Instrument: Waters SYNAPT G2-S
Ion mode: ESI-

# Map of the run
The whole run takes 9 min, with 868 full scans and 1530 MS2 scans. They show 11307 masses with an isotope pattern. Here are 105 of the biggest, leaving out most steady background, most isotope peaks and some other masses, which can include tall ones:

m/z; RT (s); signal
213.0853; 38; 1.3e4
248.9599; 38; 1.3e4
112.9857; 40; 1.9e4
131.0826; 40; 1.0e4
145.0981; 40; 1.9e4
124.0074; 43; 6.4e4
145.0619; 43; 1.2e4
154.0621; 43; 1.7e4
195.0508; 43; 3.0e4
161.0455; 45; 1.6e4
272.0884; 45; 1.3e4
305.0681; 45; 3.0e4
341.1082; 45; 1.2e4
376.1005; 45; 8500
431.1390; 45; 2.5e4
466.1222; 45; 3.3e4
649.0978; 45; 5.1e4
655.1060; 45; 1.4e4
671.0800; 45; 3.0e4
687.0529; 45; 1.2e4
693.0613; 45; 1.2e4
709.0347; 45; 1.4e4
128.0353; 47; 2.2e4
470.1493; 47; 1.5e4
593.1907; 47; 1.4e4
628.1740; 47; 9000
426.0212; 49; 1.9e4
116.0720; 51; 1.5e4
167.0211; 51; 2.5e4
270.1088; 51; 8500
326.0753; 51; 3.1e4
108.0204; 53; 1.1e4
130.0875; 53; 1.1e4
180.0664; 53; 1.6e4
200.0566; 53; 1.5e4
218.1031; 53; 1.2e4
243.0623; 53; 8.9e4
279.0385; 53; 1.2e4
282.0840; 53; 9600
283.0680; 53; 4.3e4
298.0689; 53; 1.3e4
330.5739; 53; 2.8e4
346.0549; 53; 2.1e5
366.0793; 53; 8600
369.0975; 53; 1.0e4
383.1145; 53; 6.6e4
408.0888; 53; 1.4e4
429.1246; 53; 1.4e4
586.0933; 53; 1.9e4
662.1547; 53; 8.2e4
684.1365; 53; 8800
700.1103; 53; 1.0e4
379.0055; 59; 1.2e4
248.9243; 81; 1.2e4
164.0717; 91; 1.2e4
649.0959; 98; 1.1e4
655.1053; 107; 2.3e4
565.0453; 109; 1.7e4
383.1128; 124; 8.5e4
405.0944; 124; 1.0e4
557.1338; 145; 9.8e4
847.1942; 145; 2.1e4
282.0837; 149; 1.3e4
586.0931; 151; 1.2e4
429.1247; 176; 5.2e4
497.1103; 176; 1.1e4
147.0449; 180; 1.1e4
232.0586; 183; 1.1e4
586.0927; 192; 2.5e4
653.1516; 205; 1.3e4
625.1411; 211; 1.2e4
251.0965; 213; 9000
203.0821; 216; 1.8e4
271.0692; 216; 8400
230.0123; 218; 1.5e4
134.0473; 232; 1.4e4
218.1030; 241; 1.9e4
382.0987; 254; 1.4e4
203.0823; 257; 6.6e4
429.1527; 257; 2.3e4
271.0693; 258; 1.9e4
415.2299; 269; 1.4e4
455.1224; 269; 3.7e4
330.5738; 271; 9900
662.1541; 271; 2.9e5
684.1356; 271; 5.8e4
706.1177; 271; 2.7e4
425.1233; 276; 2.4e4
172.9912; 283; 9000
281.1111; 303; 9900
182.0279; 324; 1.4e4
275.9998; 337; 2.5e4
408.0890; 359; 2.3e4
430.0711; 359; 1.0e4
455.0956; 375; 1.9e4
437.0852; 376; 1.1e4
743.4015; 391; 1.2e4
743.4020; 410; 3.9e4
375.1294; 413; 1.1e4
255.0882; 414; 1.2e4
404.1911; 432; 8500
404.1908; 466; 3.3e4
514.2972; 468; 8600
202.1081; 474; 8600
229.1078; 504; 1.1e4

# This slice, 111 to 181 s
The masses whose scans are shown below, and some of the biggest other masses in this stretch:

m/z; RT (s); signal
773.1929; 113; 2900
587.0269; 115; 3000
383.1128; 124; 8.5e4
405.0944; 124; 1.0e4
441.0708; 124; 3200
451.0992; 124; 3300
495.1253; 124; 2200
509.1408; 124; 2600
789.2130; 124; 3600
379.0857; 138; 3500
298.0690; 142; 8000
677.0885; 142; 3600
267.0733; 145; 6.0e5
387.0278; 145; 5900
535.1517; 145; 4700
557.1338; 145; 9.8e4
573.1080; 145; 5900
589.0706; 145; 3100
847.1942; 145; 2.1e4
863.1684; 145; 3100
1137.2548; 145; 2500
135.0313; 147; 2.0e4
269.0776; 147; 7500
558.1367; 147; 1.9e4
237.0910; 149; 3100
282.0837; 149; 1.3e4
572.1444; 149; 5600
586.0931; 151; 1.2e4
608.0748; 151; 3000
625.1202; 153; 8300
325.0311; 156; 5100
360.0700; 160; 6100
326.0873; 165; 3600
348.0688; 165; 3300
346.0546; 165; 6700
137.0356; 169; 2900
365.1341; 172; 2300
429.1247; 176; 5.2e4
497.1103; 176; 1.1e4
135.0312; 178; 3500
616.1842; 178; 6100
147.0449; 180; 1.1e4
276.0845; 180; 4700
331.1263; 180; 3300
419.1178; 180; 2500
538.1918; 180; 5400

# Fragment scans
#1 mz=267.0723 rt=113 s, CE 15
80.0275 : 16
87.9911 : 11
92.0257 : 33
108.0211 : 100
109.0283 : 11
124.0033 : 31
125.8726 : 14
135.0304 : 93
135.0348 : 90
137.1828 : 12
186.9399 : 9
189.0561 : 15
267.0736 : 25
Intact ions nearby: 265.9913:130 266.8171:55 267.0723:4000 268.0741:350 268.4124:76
[M-H]- of C10H12N4O5; a weak lead is Inosine, O=c1nc[nH]c2c1ncn2C1OC(CO)C(O)C1O or something close to it. Estimated probability 0.63.
Assigned peaks: 80.0275 C5H4O-•; 92.0257 C4H2N3- (C6H9NO5 lost); 108.0211 C4H2N3O- (C6H9NO4 lost); 109.0283 C4H3N3O-•; 189.0561 C9H7N3O2-•; 267.0736 C10H11N4O5- precursor
Ranked candidates for C10H12N4O5 [M-H]-: 0.44 Inosine, O=c1nc[nH]c2c1ncn2C1OC(CO)C(O)C1O; 0.23 Allopurinol riboside, OCC1OC(n2ncc3c(O)ncnc32)C(O)C1O; 0.05 2-(6-hydroxypurin-9-yl)oxane-3,4,5-triol, Oc1ncnc2c1ncn2C1OCC(O)C(O)C1O; 0.04 O=c1ncn(C2OC(CO)C(O)C2O)c2nc[nH]c12; 0.24 none of these

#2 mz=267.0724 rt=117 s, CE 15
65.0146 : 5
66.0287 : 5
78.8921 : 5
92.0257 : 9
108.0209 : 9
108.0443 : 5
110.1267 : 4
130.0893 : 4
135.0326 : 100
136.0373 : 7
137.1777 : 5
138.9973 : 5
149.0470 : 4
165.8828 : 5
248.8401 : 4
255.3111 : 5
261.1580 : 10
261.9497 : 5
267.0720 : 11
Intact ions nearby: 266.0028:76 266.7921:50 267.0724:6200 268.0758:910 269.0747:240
Ion C10H11N4O5-, likely [M-H]- of C10H12N4O5; structure open. Estimated probability 0.99. Likely class: Purine nucleosides.
Assigned peaks: 65.0146 C3HN2-; 92.0257 C4H2N3- (C6H9NO5 lost); 108.0209 C4H2N3O- (C6H9NO4 lost); 267.0720 C10H11N4O5- precursor
Ranked candidates for C10H12N4O5 [M-H]-: 0.24 Allopurinol riboside, OCC1OC(n2ncc3c(O)ncnc32)C(O)C1O; 0.17 Inosine, O=c1nc[nH]c2c1ncn2C1OC(CO)C(O)C1O; 0.09 O=c1ncn(C2OC(CO)C(O)C2O)c2nc[nH]c12; 0.50 none of these

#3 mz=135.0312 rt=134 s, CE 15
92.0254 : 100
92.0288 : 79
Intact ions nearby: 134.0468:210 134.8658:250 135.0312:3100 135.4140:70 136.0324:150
This mass peaks at the same time as that of scan 1, which has this ion among its fragments, so it may be a piece formed before the scan. Going by this scan only: Ion C5H3N4O-, likely [M-H]- of C5H4N4O; structure open. A better scan would help confirm this. Estimated probability 0.92.
Assigned peaks: 92.0254 C4H2N3- (HNCO lost)
Ranked candidates for C5H4N4O [M-H]-: 0.29 Hypoxanthine, Oc1ncnc2nc[nH]c12; 0.04 2-Hydroxypurine, O=c1ncc2[nH]cnc2[nH]1; 0.67 none of these

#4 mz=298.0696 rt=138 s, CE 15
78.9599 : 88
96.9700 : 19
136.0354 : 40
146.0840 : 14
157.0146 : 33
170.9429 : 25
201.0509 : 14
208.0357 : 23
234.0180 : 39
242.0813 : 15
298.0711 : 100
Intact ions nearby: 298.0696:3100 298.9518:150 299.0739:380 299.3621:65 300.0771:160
Ion formula probably C9H17NO8P-. Estimated probability 0.63.
Assigned peaks: 78.9599 O3P-; 96.9700 H2O4P-; 157.0146 C6H5O5-; 234.0180 C7H9NO6P-; 242.0813 C7H17NO6P- (C2O2 lost); 298.0711 C9H17NO8P- precursor
Ranked candidates for C9H18NO8P [M-H]-: 0.46 Phosphopantothenic acid, CC(C)(COP(=O)(O)O)C(O)C(=O)NCCC(=O)O; 0.54 none of these

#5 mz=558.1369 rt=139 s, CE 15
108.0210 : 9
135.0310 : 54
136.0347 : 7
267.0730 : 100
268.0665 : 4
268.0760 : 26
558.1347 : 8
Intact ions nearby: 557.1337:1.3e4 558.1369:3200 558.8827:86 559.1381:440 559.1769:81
Tentative formulas, best first: C22H28N3O12S-, score 0.12.

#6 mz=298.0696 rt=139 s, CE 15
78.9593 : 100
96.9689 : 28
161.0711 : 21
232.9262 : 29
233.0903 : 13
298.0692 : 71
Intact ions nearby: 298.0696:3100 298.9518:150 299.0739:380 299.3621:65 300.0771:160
Ion C9H17NO8P-, likely [M-H]- of C9H18NO8P; structure open. A better scan would help confirm this. Estimated probability 0.90.
Assigned peaks: 78.9593 O3P-; 96.9689 H2O4P-; 298.0692 C9H17NO8P- precursor
Ranked candidates for C9H18NO8P [M-H]-: 0.27 Phosphopantothenic acid, CC(C)(COP(=O)(O)O)C(O)C(=O)NCCC(=O)O; 0.05 CC(=O)NC1C(O)CC(COP(=O)(O)O)C(O)C1O; 0.04 C=CCC(=O)C(N)C(O)C(OP(=O)(O)O)C(O)CO; 0.64 none of these

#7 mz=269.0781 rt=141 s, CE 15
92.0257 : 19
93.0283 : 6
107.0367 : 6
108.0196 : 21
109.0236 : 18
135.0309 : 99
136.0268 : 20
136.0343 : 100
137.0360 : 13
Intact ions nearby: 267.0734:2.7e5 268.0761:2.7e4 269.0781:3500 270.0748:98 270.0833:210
Tentative formulas, best first: C12H17N2OS2-, score 0.15.

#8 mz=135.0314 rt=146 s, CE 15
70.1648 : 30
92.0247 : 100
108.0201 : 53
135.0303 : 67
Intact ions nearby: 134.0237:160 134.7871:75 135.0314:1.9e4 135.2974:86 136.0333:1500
This mass peaks at the same time as that of scan 1, which has this ion among its fragments, so it may be a piece broken off in the ion source. Going by this scan only: Ion C5H3N4O-, likely [M-H]- of C5H4N4O; structure open. A better scan would help confirm this. Estimated probability 0.90.
Assigned peaks: 92.0247 C4H2N3- (HNCO lost); 108.0201 C4H2N3O- (HCN lost); 135.0303 C5H3N4O- precursor
Ranked candidates for C5H4N4O [M-H]-: 0.23 Allopurinol, Oc1ncnc2n[nH]cc12; 0.03 Hypoxanthine, Oc1ncnc2nc[nH]c12; 0.03 2,7-dihydropyrazolo[4,3-d]pyrimidin-3-one, O=C1NN=C2CN=CN=C12; 0.71 none of these

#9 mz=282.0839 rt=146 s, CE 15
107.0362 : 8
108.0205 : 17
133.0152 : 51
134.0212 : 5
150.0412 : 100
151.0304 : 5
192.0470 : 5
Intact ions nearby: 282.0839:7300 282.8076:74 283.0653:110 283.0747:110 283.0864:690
[M-H]- of C10H13N5O5, probably Guanosine, Nc1nc2c(ncn2C2OC(CO)C(O)C2O)c(=O)[nH]1. Estimated probability 0.81.
Assigned peaks: 108.0205 C4H2N3O- (C6H10N2O4 lost)
Ranked candidates for C10H13N5O5 [M-H]-: 0.81 Guanosine, Nc1nc2c(ncn2C2OC(CO)C(O)C2O)c(=O)[nH]1; 0.19 none of these

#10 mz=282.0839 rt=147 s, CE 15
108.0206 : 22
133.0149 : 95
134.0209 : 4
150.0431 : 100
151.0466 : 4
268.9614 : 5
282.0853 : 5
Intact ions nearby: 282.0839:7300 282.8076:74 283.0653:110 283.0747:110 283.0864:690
Composition C10H12N5O5-; not identified further. Estimated probability 1.00.
Assigned peaks: 108.0206 C4H2N3O- (C6H10N2O4 lost); 150.0431 C5H4N5O- (C5H8O4 lost); 282.0853 C10H12N5O5- precursor

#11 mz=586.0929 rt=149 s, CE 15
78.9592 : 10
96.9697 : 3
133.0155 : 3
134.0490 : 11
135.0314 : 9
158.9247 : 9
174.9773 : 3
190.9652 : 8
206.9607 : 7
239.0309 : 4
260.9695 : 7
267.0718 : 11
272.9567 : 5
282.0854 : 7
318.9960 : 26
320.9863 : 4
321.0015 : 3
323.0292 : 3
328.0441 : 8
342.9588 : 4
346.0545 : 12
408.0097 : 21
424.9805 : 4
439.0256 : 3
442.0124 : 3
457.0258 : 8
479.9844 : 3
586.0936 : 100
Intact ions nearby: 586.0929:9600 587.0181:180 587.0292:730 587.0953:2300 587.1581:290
Ion C17H26N5O14P2-, likely [M-H]- of C17H27N5O14P2; structure open. Estimated probability 0.79. Likely class: Purine nucleotides.
Assigned peaks: 78.9592 O3P-; 96.9697 H2O4P-; 135.0314 C5H3N4O-; 174.9773 C4HNO7-•; 190.9652 C3H3N3O3P2-•; 424.9805 C11H11N2O12P2- (C6H15N3O2 lost); 586.0936 C17H26N5O14P2- precursor
Ranked candidates: 0.36 CCOC1OC(COP(=O)(O)OP(=O)(O)OCC2OC(n3cnc4c(N)ncnc43)C(O)C2O)C(O)C1O as [M-H]-; 0.20 Nc1ncnc2c1ncn2C1OC(COP(=O)(O)OP(=O)(O)OC2CC(CO)C(O)C(O)C2O)C(O)C1O as [M-H]-; 0.04 Nc1ncnc2c1ncn2C1OC(COP(=O)(O)OP(=O)(O)OCC2OCCC2O)C(O)C1O as [M+CH3COO]-; 0.40 none of these

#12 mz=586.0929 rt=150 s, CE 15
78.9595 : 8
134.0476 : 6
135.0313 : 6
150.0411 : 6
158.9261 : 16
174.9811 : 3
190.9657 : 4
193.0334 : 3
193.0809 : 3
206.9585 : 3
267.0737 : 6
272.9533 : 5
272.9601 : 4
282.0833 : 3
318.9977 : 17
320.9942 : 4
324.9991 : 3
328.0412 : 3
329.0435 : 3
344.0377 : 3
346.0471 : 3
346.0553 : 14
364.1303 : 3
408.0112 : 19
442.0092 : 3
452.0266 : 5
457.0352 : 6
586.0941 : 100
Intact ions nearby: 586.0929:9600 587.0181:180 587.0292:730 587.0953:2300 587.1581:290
Ion C17H26N5O14P2-, likely [M-H]- of C17H27N5O14P2; structure open. Estimated probability 0.79. Likely class: Purine nucleotides.
Assigned peaks: 78.9595 O3P-; 134.0476 C5H4N5-; 150.0411 C4H8NO5-; 190.9657 C3H3N3O3P2-•; 206.9585 C4H2NO7P-•; 586.0941 C17H26N5O14P2- precursor
Ranked candidates for C17H27N5O14P2 [M-H]-: 0.20 CCOC1OC(COP(=O)(O)OP(=O)(O)OCC2OC(n3cnc4c(N)ncnc43)C(O)C2O)C(O)C1O; 0.12 Nc1ncnc2c1ncn2C1OC(COP(=O)(O)OP(=O)(O)OC2CC(CO)C(O)C(O)C2O)C(O)C1O; 0.04 Nc1ncnc2c1ncn2C1OC(COP(=O)(O)CP(=O)(O)OC2OC(CO)C(O)C(O)C2O)C(O)C1O; 0.04 CC1CC(OP(=O)(O)OP(=O)(O)OCC2OC(n3cnc4c(=O)[nH]c(N)nc43)C(O)C2O)C(O)C(O)C1O; 0.60 none of these

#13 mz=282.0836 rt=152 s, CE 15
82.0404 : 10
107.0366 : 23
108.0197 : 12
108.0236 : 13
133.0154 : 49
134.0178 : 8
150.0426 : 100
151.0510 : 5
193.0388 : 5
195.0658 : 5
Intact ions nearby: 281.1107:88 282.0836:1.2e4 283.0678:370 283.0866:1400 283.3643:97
Appears at about the same time as scan 11, which has this ion among its fragments, so it may be a piece formed before the scan. Going by this scan only: Level 2: Guanosine | C10H13N5O5 | [M-H]- | N=c1nc(O)c2ncn(C3OC(CO)C(O)C3O)c2[nH]1. Belongs to Nucleosides, nucleotides, and analogues > Purine nucleosides.
Assigned peaks: 82.0404 C3H4N3-; 107.0366 C4H3N4- (C6H9NO5 lost); 108.0197 C4H2N3O- (C6H10N2O4 lost); 150.0426 C5H4N5O- (C5H8O4 lost)

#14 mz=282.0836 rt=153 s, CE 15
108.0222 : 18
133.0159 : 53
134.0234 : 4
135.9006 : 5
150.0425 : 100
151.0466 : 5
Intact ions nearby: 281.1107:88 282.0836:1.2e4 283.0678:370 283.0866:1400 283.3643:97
Appears at about the same time as scan 11, whose fragments include this mass, so it may be a piece broken off in the ion source. From this scan alone: Composition C10H12N5O5-; not identified further. Estimated probability 1.00. Likely class: Purine nucleosides.
Assigned peaks: 108.0222 C6H4O2-•; 150.0425 C5H4N5O- (C5H8O4 lost)

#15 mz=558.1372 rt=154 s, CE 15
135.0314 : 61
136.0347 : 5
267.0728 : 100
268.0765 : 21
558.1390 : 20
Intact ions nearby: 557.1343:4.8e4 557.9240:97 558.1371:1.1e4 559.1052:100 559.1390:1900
No confident match or formula.

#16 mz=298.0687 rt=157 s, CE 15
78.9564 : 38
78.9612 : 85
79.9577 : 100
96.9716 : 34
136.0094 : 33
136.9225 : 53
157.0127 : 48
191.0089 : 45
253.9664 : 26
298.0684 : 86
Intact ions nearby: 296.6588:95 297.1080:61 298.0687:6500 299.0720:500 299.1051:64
Ion formula probably C9H17NO8P-. Much of the strong signal is not assigned to this ion.

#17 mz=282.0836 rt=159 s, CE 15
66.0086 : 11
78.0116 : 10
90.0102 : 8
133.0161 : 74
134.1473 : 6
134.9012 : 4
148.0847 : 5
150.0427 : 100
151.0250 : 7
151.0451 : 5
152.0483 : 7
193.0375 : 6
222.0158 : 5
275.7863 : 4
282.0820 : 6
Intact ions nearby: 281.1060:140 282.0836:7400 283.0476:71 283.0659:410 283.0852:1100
Comes out with scan 11, which has this ion among its fragments, so it may be a piece formed before the scan. Without that clue: [M-H]- of C10H13N5O5, probably Guanosine, Nc1nc2c(ncn2C2OC(CO)C(O)C2O)c(=O)[nH]1. Estimated probability 0.79. Likely class: Purine nucleosides.
Assigned peaks: 90.0102 C4N3- (C6H12N2O5 lost); 150.0427 C5H4N5O- (C5H8O4 lost); 193.0375 C7H5N4O3- (C3H7NO2 lost); 282.0820 C10H12N5O5- precursor
Ranked candidates for C10H13N5O5 [M-H]-: 0.79 Guanosine, Nc1nc2c(ncn2C2OC(CO)C(O)C2O)c(=O)[nH]1; 0.21 none of these

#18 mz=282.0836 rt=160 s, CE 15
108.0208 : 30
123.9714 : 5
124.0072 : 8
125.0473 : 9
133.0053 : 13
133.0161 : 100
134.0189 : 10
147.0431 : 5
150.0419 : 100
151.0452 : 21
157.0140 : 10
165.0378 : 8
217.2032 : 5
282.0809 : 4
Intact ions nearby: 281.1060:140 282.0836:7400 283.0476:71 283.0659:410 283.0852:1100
Comes out with scan 11, which has this ion among its fragments, so it may be a piece broken off in the ion source. From this scan alone: [M-H]- of C10H13N5O5, probably Guanosine, Nc1nc2c(ncn2C2OC(CO)C(O)C2O)c(=O)[nH]1. Estimated probability 0.77. Likely class: Purine nucleosides.
Assigned peaks: 108.0208 C4H2N3O- (C6H10N2O4 lost); 125.0473 C4H5N4O- (C6H7NO4 lost); 150.0419 C5H4N5O- (C5H8O4 lost); 157.0140 C6H5O5- (C4H7N5 lost)
Ranked candidates for C10H13N5O5 [M-H]-: 0.77 Guanosine, Nc1nc2c(ncn2C2OC(CO)C(O)C2O)c(=O)[nH]1; 0.23 none of these

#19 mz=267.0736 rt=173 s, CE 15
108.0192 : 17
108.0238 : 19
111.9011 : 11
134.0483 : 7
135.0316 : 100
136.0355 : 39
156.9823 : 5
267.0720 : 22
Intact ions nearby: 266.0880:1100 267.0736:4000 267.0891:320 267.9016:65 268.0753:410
Tentatively Inosine, O=c1nc[nH]c2c1ncn2C1OC(CO)C(O)C1O (C10H12N4O5, [M-H]-). Estimated probability 0.61.
Assigned peaks: 135.0316 C5H3N4O- (C5H8O4 lost); 267.0720 C10H11N4O5- precursor
Ranked candidates for C10H12N4O5 [M-H]-: 0.61 Inosine, O=c1nc[nH]c2c1ncn2C1OC(CO)C(O)C1O; 0.04 2-(hydroxymethyl)-5-(7H-purin-6-yloxy)oxolane-3,4-diol, OCC1OC(Oc2ncnc3nc[nH]c23)C(O)C1O; 0.35 none of these

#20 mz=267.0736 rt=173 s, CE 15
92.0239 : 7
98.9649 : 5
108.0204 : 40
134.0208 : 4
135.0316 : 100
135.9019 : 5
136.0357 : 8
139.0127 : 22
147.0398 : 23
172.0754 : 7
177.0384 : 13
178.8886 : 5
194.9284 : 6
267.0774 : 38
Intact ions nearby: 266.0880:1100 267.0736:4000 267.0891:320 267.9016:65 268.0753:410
[M-H]- of C10H12N4O5, probably Inosine, O=c1nc[nH]c2c1ncn2C1OC(CO)C(O)C1O. Estimated probability 0.83. Likely class: Purine nucleosides.
Assigned peaks: 108.0204 C4H2N3O- (C6H9NO4 lost); 135.0316 C5H3N4O- (C5H8O4 lost)
Ranked candidates for C10H12N4O5 [M-H]-: 0.83 Inosine, O=c1nc[nH]c2c1ncn2C1OC(CO)C(O)C1O; 0.07 Allopurinol riboside, OCC1OC(n2ncc3c(O)ncnc32)C(O)C1O; 0.03 O=C1NN(C2OC(CO)C(O)C2O)C1=C1N=CC=N1; 0.07 none of these

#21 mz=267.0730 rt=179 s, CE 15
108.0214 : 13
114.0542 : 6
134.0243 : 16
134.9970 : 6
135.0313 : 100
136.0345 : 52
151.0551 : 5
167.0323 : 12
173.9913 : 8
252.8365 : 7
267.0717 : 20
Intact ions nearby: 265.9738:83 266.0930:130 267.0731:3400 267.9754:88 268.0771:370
Tentatively Inosine, O=c1nc[nH]c2c1ncn2C1OC(CO)C(O)C1O (C10H12N4O5, [M-H]-). Estimated probability 0.62. Likely class: Purine nucleosides.
Assigned peaks: 108.0214 C4H2N3O- (C6H9NO4 lost); 134.0243 C7H4NO2- (C3H7N3O3 lost); 135.0313 C5H3N4O- (C5H8O4 lost); 267.0717 C10H11N4O5- precursor
Ranked candidates for C10H12N4O5 [M-H]-: 0.62 Inosine, O=c1nc[nH]c2c1ncn2C1OC(CO)C(O)C1O; 0.04 2-(hydroxymethyl)-5-(7H-purin-6-yloxy)oxolane-3,4-diol, OCC1OC(Oc2ncnc3nc[nH]c23)C(O)C1O; 0.34 none of these

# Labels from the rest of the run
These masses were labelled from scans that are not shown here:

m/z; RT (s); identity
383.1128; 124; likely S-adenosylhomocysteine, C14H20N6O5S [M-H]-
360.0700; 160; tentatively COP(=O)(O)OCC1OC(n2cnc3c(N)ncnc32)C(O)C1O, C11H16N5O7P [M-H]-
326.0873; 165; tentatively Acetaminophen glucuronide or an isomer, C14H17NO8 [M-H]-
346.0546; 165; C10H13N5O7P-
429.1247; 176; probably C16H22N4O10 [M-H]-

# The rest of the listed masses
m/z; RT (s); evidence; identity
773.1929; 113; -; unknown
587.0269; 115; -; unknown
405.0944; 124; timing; probably [M+Na-2H]- of the molecule that gives 383.1128 (likely S-adenosylhomocysteine)
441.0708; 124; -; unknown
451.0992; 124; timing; probably [M-H+HCOONa]- of the molecule that gives 383.1128 (likely S-adenosylhomocysteine)
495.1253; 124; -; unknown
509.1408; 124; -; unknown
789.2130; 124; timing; probably [2M+Na-2H]- of the molecule that gives 383.1128 (likely S-adenosylhomocysteine)
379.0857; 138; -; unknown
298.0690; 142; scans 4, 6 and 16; probably C9H18NO8P [M-H]-
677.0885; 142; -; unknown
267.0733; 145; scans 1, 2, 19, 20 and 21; likely Inosine, C10H12N4O5 [M-H]-
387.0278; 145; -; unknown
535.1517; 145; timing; probably [2M-H]- of the molecule that gives 267.0733 (likely Inosine)
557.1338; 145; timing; probably [2M+Na-2H]- of the molecule that gives 267.0733 (likely Inosine)
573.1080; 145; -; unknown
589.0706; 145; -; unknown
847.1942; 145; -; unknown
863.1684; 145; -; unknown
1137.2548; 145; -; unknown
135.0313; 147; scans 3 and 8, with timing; C5H3N4O-, probably an in-source fragment of the molecule that gives 267.0733 (likely Inosine)
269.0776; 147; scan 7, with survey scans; probably an isotope peak of 267.0733
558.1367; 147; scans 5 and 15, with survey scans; probably an isotope peak of 557.1338
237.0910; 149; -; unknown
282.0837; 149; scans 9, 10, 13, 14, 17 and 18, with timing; likely Guanosine, C10H13N5O5 [M-H]-, though it may just be an in-source fragment of the molecule that gives 586.0931 (C17H27N5O14P2)
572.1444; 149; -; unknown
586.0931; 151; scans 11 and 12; probably C17H27N5O14P2 [M-H]-
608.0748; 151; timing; probably [M+Na-2H]- of the molecule that gives 586.0931 (C17H27N5O14P2)
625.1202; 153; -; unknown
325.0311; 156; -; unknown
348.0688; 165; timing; probably [M+Na-2H]- of the molecule that gives 326.0873 (tentatively Acetaminophen glucuronide or an isomer)
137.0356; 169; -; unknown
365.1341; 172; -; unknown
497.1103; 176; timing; probably [M-H+HCOONa]- of the molecule that gives 429.1247 (C16H22N4O10)
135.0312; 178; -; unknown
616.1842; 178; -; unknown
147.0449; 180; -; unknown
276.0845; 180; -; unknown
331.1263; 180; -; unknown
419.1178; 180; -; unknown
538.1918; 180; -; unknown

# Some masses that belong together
- At 124 s, 4 masses probably come from one molecule, likely S-adenosylhomocysteine (C14H20N6O5S): 383.1128 [M-H]-, 405.0944 [M+Na-2H]-, 451.0992 [M-H+HCOONa]- and 789.2130 [2M+Na-2H]-.
- At 145 s, 4 masses probably come from one molecule, likely Inosine (C10H12N4O5): 267.0733 [M-H]-, 535.1517 [2M-H]-, 557.1338 [2M+Na-2H]- and 135.0313 fragment.
- At 151 s, 2 masses probably come from one molecule, C17H27N5O14P2: 586.0931 [M-H]- and 608.0748 [M+Na-2H]-.
- At 165 s, 2 masses probably come from one molecule, tentatively Acetaminophen glucuronide or an isomer (C14H17NO8): 326.0873 [M-H]- and 348.0688 [M+Na-2H]-.
- At 176 s, 2 masses probably come from one molecule, C16H22N4O10: 429.1247 [M-H]- and 497.1103 [M-H+HCOONa]-.